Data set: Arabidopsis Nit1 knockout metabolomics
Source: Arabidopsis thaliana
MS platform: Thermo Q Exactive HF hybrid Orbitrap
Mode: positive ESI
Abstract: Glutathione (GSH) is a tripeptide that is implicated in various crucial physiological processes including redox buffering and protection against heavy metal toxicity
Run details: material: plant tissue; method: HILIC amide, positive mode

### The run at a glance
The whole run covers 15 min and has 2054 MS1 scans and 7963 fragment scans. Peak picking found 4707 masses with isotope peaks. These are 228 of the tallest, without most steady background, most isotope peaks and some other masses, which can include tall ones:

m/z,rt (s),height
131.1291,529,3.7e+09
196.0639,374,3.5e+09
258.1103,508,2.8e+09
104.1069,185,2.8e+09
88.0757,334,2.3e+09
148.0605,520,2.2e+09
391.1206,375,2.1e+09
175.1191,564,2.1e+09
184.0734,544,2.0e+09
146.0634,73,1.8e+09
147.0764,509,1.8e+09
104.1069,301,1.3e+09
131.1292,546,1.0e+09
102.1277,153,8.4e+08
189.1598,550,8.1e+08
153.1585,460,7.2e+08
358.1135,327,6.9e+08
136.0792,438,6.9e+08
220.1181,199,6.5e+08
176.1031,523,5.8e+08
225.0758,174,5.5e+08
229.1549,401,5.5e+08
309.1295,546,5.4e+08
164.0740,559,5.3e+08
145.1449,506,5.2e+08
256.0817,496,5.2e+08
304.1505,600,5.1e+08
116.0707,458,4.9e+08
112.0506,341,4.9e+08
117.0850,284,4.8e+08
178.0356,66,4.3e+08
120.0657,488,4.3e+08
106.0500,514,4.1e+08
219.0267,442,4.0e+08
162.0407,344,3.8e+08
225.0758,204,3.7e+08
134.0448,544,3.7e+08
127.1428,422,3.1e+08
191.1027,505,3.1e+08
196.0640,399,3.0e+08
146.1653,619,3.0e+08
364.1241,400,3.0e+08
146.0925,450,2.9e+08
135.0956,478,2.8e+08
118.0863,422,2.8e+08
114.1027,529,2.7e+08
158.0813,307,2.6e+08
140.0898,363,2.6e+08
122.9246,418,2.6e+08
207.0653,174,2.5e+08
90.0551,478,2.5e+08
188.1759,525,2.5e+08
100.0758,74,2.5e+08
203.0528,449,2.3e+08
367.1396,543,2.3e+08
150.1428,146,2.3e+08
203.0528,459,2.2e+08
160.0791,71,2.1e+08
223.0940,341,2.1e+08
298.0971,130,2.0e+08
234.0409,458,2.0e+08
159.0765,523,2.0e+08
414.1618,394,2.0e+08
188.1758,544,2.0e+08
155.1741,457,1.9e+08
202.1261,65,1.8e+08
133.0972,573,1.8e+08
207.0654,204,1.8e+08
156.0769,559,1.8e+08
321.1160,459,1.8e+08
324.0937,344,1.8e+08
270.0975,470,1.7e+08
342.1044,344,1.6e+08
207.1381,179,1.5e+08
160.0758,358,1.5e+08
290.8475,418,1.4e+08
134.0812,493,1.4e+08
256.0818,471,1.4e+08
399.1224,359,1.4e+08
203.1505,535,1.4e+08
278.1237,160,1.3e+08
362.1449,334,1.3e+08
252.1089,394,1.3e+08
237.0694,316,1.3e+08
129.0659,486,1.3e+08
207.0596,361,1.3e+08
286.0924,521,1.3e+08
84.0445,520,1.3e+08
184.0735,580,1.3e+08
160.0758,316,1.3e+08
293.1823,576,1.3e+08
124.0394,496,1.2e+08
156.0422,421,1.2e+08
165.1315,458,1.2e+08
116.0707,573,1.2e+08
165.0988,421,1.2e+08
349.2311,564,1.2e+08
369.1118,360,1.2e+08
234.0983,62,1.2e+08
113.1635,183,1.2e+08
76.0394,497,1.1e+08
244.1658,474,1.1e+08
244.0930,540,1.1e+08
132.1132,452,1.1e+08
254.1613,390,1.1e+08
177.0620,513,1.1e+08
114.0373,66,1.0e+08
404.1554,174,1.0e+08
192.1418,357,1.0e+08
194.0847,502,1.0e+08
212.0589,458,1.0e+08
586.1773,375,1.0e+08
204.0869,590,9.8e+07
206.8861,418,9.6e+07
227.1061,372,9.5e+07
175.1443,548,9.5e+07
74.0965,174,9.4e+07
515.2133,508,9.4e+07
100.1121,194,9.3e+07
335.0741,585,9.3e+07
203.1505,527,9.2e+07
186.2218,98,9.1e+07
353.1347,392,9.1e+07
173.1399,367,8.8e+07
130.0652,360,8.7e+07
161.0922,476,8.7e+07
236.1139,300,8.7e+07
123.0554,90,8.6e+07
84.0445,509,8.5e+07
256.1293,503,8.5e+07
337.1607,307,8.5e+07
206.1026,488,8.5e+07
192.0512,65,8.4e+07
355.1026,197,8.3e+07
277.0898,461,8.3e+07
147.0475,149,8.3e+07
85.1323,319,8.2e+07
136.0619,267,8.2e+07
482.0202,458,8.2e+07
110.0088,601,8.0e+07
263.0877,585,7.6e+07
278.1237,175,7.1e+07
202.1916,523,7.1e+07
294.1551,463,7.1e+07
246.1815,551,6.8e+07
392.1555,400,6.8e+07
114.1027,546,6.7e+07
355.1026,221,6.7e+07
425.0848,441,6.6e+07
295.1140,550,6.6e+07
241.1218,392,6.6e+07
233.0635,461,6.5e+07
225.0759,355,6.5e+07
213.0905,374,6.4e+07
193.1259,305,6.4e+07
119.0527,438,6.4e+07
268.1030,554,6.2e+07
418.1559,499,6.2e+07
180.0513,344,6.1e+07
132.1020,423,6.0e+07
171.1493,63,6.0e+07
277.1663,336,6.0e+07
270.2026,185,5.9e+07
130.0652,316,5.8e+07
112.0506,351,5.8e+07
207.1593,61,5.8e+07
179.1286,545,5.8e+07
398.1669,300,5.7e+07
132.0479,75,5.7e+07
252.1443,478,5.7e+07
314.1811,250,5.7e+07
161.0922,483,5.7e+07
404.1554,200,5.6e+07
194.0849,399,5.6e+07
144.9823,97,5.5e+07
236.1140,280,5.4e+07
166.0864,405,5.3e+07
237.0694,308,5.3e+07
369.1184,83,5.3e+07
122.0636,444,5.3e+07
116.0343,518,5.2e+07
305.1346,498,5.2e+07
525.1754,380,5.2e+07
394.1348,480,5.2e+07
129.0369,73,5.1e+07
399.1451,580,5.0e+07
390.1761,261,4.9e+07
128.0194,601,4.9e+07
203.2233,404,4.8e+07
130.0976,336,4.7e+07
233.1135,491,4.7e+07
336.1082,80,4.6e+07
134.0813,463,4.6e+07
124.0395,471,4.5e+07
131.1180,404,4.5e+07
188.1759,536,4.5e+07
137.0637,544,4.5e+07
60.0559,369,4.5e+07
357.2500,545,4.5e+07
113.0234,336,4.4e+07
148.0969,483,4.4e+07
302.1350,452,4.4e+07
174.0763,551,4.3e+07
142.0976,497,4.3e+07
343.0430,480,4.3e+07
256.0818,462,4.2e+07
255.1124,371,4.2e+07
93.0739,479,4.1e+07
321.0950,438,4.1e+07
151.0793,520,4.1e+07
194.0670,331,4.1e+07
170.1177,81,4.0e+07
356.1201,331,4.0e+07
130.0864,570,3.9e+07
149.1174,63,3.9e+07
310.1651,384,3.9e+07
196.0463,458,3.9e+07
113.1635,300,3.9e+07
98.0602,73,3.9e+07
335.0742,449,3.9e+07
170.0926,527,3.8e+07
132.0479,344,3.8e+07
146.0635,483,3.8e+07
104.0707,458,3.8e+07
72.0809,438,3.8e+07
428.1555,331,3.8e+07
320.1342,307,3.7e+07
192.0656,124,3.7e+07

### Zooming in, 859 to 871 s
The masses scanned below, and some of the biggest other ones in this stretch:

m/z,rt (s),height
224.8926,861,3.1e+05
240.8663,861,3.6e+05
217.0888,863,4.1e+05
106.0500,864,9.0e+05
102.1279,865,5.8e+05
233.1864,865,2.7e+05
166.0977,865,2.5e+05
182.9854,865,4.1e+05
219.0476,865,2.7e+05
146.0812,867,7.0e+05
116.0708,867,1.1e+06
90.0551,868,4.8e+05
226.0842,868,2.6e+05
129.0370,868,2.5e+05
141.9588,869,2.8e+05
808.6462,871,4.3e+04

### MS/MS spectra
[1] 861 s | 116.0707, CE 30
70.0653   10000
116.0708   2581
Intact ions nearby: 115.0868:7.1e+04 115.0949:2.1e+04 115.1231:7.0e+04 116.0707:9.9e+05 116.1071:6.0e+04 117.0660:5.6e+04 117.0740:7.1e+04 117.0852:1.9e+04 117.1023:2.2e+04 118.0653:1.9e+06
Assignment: Likely formula C5H9NO2 ([M+H]+, ion C5H10NO2+). Confidence 0.73. Likely class: Carboxylic acids and derivatives. A better scan would help confirm this.
Structure candidates for C5H9NO2 [M+H]+, most likely first:
Proline, O=C(O)C1CCCN1 (32%)
something else (68%)
Fragment ions:
70.0653 C4H8N+ (loss of CH2O2)
116.0708 precursor

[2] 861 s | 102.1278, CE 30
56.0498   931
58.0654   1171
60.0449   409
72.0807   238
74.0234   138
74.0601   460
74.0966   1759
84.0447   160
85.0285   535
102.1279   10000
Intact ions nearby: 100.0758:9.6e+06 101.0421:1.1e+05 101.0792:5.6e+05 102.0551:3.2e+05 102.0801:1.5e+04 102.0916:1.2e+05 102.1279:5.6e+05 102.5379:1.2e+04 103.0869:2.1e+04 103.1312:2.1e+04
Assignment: Likely Triethylamine, CCN(CC)CC (C6H15N, [M+H]+). Confidence 0.74. Likely class: Organonitrogen compounds.
Structure candidates for C6H15N [M+H]+, most likely first:
Triethylamine, CCN(CC)CC (74%)
something else (26%)
Fragment ions:
58.0654 C3H8N+ (loss of C3H8)
72.0807 C4H10N+ (loss of C2H6)
74.0966 C4H12N+ (loss of C2H4)
102.1279 precursor

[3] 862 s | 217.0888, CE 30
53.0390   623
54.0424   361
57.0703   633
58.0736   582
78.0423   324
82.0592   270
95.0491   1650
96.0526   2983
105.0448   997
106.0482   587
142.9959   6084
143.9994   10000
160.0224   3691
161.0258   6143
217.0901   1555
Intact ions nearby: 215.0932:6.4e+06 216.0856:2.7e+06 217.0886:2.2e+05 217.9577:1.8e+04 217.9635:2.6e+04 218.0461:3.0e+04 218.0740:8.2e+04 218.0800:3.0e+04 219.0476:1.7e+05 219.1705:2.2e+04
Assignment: Likely magnesium adduct ion: MgC4H16N3O4Na+. Confidence 0.55.

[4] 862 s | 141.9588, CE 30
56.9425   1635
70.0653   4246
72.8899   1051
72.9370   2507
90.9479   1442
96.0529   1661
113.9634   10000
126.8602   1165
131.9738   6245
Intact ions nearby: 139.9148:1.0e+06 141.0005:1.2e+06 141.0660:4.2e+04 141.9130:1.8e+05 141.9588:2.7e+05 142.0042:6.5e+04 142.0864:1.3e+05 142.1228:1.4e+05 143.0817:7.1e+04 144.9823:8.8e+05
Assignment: Likely inorganic or metal-containing ion. Confidence 0.80. The spectrum may be mixed.

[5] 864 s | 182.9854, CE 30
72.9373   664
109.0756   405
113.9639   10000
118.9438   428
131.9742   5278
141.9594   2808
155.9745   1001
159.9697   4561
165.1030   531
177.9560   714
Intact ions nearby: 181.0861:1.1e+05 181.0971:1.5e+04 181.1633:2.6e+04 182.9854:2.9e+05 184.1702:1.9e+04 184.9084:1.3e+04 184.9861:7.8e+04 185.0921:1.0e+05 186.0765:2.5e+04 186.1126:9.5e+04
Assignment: Likely inorganic or metal-containing ion. Confidence 0.80.

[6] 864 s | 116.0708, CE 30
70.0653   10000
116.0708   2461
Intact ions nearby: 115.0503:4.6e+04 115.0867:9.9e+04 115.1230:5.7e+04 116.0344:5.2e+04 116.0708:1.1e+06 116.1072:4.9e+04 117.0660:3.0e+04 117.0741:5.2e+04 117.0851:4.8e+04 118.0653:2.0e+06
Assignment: Likely formula C5H9NO2 ([M+H]+, ion C5H10NO2+). Confidence 0.73. Likely class: Carboxylic acids and derivatives. A better scan would help confirm this.
Structure candidates for C5H9NO2 [M+H]+, most likely first:
Proline, O=C(O)C1CCCN1 (32%)
something else (68%)
Fragment ions:
70.0653 C4H8N+ (loss of CH2O2)
116.0708 precursor

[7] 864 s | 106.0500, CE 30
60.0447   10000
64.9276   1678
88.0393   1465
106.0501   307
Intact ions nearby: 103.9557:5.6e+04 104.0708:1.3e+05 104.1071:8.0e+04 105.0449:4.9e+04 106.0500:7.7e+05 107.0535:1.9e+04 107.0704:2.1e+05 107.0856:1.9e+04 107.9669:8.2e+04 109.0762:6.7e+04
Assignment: Tentatively SERINE, NC(CO)C(=O)O (C3H7NO3, [M+H]+). Confidence 0.62. Likely class: Carboxylic acids and derivatives.
Structure candidates for C3H7NO3 [M+H]+, most likely first:
SERINE, NC(CO)C(=O)O (62%)
something else (38%)
Fragment ions:
60.0447 C2H6NO+ (loss of CH2O2)
88.0393 C3H6NO2+ (loss of H2O)
106.0501 precursor

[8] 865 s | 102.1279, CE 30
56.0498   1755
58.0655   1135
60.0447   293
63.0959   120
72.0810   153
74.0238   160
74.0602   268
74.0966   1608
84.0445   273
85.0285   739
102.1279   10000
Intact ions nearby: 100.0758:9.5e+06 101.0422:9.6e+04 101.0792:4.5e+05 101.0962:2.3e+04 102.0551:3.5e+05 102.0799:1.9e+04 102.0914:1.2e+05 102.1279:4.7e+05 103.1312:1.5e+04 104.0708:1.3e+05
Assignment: Ion formula C6H16N+; adduct and structure open. The spectrum may be mixed.

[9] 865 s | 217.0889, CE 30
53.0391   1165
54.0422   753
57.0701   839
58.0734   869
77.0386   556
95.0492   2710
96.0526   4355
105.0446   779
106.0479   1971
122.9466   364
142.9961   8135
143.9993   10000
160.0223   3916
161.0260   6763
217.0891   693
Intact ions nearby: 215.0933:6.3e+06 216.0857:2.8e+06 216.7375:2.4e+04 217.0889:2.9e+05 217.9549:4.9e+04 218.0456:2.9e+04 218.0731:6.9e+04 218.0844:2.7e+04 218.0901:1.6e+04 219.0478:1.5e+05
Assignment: Likely magnesium adduct ion: MgC4H16N3O4Na+. Confidence 0.55.

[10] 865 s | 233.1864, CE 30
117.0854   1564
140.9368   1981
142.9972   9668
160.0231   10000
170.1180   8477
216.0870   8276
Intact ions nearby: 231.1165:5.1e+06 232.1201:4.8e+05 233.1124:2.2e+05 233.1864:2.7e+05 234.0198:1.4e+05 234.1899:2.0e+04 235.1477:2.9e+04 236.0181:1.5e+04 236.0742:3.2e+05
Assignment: Tentative composition C11H25N2O3+. Some main peaks are unassigned, so the spectrum may be mixed.

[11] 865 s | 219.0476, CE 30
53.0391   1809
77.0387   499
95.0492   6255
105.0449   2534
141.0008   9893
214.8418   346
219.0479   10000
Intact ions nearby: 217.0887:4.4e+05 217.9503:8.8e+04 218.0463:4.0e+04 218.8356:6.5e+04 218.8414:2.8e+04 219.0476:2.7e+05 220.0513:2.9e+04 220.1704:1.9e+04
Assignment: Likely Diphenylsulfone, O=S(=O)(c1ccccc1)c1ccccc1 (C12H10O2S, [M+H]+). Confidence 0.90. Likely class: Benzene and substituted derivatives.
Structure candidates for C12H10O2S [M+H]+, most likely first:
Diphenylsulfone, O=S(=O)(c1ccccc1)c1ccccc1 (90%)
something else (10%)
Fragment ions:
53.0391 C4H5+
77.0387 C6H5+ phenyl
95.0492 C6H7O+
141.0008 C6H5O2S+ (loss of C6H6)
219.0479 precursor

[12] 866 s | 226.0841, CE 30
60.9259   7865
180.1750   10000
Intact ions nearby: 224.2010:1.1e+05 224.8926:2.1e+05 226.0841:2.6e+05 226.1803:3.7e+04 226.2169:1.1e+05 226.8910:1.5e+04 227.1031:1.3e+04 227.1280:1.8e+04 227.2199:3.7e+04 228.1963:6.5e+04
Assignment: Ion formula C9H17KNO3+; adduct and structure open. This ion alone may not settle the call.

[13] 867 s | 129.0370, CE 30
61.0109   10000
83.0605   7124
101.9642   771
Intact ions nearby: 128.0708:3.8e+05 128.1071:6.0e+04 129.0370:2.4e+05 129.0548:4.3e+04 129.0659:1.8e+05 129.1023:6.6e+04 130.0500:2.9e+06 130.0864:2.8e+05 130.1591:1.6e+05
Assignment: Tentative composition C6H9OS+. Confidence 0.83. The spectrum may be mixed.
Structure candidates for C6H8OS [M+H]+, most likely first:
3-methoxy-2H-thiopyran, COC1=CC=CSC1 (14%)
something else (86%)
Fragment ions:
61.0109 C2H5S+ (loss of C4H4O)

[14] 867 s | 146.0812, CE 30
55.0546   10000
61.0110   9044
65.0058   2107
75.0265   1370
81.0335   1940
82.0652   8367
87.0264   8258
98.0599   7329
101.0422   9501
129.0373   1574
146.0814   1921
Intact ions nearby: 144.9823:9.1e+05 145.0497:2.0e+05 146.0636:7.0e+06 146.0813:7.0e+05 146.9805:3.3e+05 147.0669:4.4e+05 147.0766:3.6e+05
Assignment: Tentatively N-Isobutyrylglycine, CC(C)C(=O)NCC(=O)O or a related isomer (C6H11NO3, [M+H]+). The spectrum may be mixed.

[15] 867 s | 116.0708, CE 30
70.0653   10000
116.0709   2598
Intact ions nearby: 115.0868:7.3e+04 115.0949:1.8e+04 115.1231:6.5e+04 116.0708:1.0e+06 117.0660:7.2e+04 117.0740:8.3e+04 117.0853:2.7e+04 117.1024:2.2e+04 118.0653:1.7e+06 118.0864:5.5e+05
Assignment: Likely Proline, O=C(O)C1CCCN1 (C5H9NO2, [M+H]+). Confidence 0.84. Likely class: Carboxylic acids and derivatives. A better scan would help confirm this.
Structure candidates for C5H9NO2 [M+H]+, most likely first:
Proline, O=C(O)C1CCCN1 (84%)
something else (16%)
Fragment ions:
70.0653 C4H8N+ pyrrolinium (proline/pyrrolidine immonium)
116.0709 precursor

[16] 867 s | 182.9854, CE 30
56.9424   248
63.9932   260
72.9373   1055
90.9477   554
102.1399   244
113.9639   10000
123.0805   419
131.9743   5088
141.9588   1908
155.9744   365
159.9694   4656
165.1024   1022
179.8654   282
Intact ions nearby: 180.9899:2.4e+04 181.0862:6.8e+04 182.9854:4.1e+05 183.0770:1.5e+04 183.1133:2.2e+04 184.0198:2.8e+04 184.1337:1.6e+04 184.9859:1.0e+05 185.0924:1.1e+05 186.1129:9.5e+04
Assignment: Likely inorganic or metal-containing ion. Confidence 0.80.

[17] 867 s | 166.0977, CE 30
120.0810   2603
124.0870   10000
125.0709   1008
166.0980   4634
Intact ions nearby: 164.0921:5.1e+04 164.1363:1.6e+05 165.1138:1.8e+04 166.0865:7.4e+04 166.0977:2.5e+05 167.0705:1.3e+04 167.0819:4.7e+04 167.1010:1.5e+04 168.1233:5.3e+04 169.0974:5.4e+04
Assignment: Likely formula C8H11N3O ([M+H]+, ion C8H12N3O+). Confidence 0.86.
Fragment ions:
124.0870 C6H10N3+ (loss of C2H2O)
125.0709 C6H9N2O+ (loss of C2H3N)
166.0980 precursor

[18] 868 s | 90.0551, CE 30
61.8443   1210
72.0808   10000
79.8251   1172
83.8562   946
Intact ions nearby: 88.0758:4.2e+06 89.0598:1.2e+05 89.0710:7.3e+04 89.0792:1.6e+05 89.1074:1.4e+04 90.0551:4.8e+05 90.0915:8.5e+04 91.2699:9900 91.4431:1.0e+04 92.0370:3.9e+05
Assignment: Ion formula C3H8NO2+; adduct and structure open. A better scan would help confirm this. Some main peaks are unassigned, so the spectrum may be mixed.

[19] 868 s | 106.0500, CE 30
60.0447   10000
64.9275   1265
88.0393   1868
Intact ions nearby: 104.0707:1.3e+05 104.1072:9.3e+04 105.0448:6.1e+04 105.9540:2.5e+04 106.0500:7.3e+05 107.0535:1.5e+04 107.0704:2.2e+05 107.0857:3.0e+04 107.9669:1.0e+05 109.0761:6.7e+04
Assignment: Tentatively SERINE, NC(CO)C(=O)O (C3H7NO3, [M+H]+). Confidence 0.62. Likely class: Carboxylic acids and derivatives.
Structure candidates for C3H7NO3 [M+H]+, most likely first:
SERINE, NC(CO)C(=O)O (62%)
something else (38%)
Fragment ions:
60.0447 C2H6NO+ (loss of CH2O2)
88.0393 C3H6NO2+ (loss of H2O)

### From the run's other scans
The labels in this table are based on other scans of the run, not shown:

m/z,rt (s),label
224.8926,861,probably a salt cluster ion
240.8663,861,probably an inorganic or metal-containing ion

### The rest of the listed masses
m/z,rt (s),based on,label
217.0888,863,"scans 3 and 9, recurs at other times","probably a magnesium adduct ion (perhaps background, or a peak's tail)"
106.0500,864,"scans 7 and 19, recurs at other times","tentatively SERINE, C3H7NO3 [M+H]+ (perhaps background, or a peak's tail)"
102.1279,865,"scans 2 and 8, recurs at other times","likely Triethylamine, C6H15N [M+H]+, usually a lab contaminant (perhaps background, or a peak's tail)"
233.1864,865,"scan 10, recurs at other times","tentatively C11H25N2O3+ (the spectrum may be mixed) (perhaps background, or a peak's tail)"
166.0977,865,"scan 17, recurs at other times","probably C8H11N3O [M+H]+ (perhaps background, or a peak's tail)"
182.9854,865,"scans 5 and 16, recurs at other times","probably an inorganic or metal-containing ion (perhaps background, or a peak's tail)"
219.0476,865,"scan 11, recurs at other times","likely Diphenylsulfone, C12H10O2S [M+H]+, usually a lab contaminant (perhaps background, or a peak's tail)"
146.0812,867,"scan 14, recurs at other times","tentatively N-Isobutyrylglycine or an isomer, C6H11NO3 [M+H]+ (the spectrum may be mixed) (perhaps background, or a peak's tail)"
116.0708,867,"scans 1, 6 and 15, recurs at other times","likely Proline, C5H9NO2 [M+H]+ (perhaps background, or a peak's tail)"
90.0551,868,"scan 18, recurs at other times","probably C3H8NO2+ (the spectrum may be mixed) (perhaps background, or a peak's tail)"
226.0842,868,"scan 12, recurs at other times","probably C9H17KNO3+ (perhaps background, or a peak's tail)"
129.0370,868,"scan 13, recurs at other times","tentatively C6H9OS+ (the spectrum may be mixed) (perhaps background, or a peak's tail)"
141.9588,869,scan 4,probably an inorganic or metal-containing ion
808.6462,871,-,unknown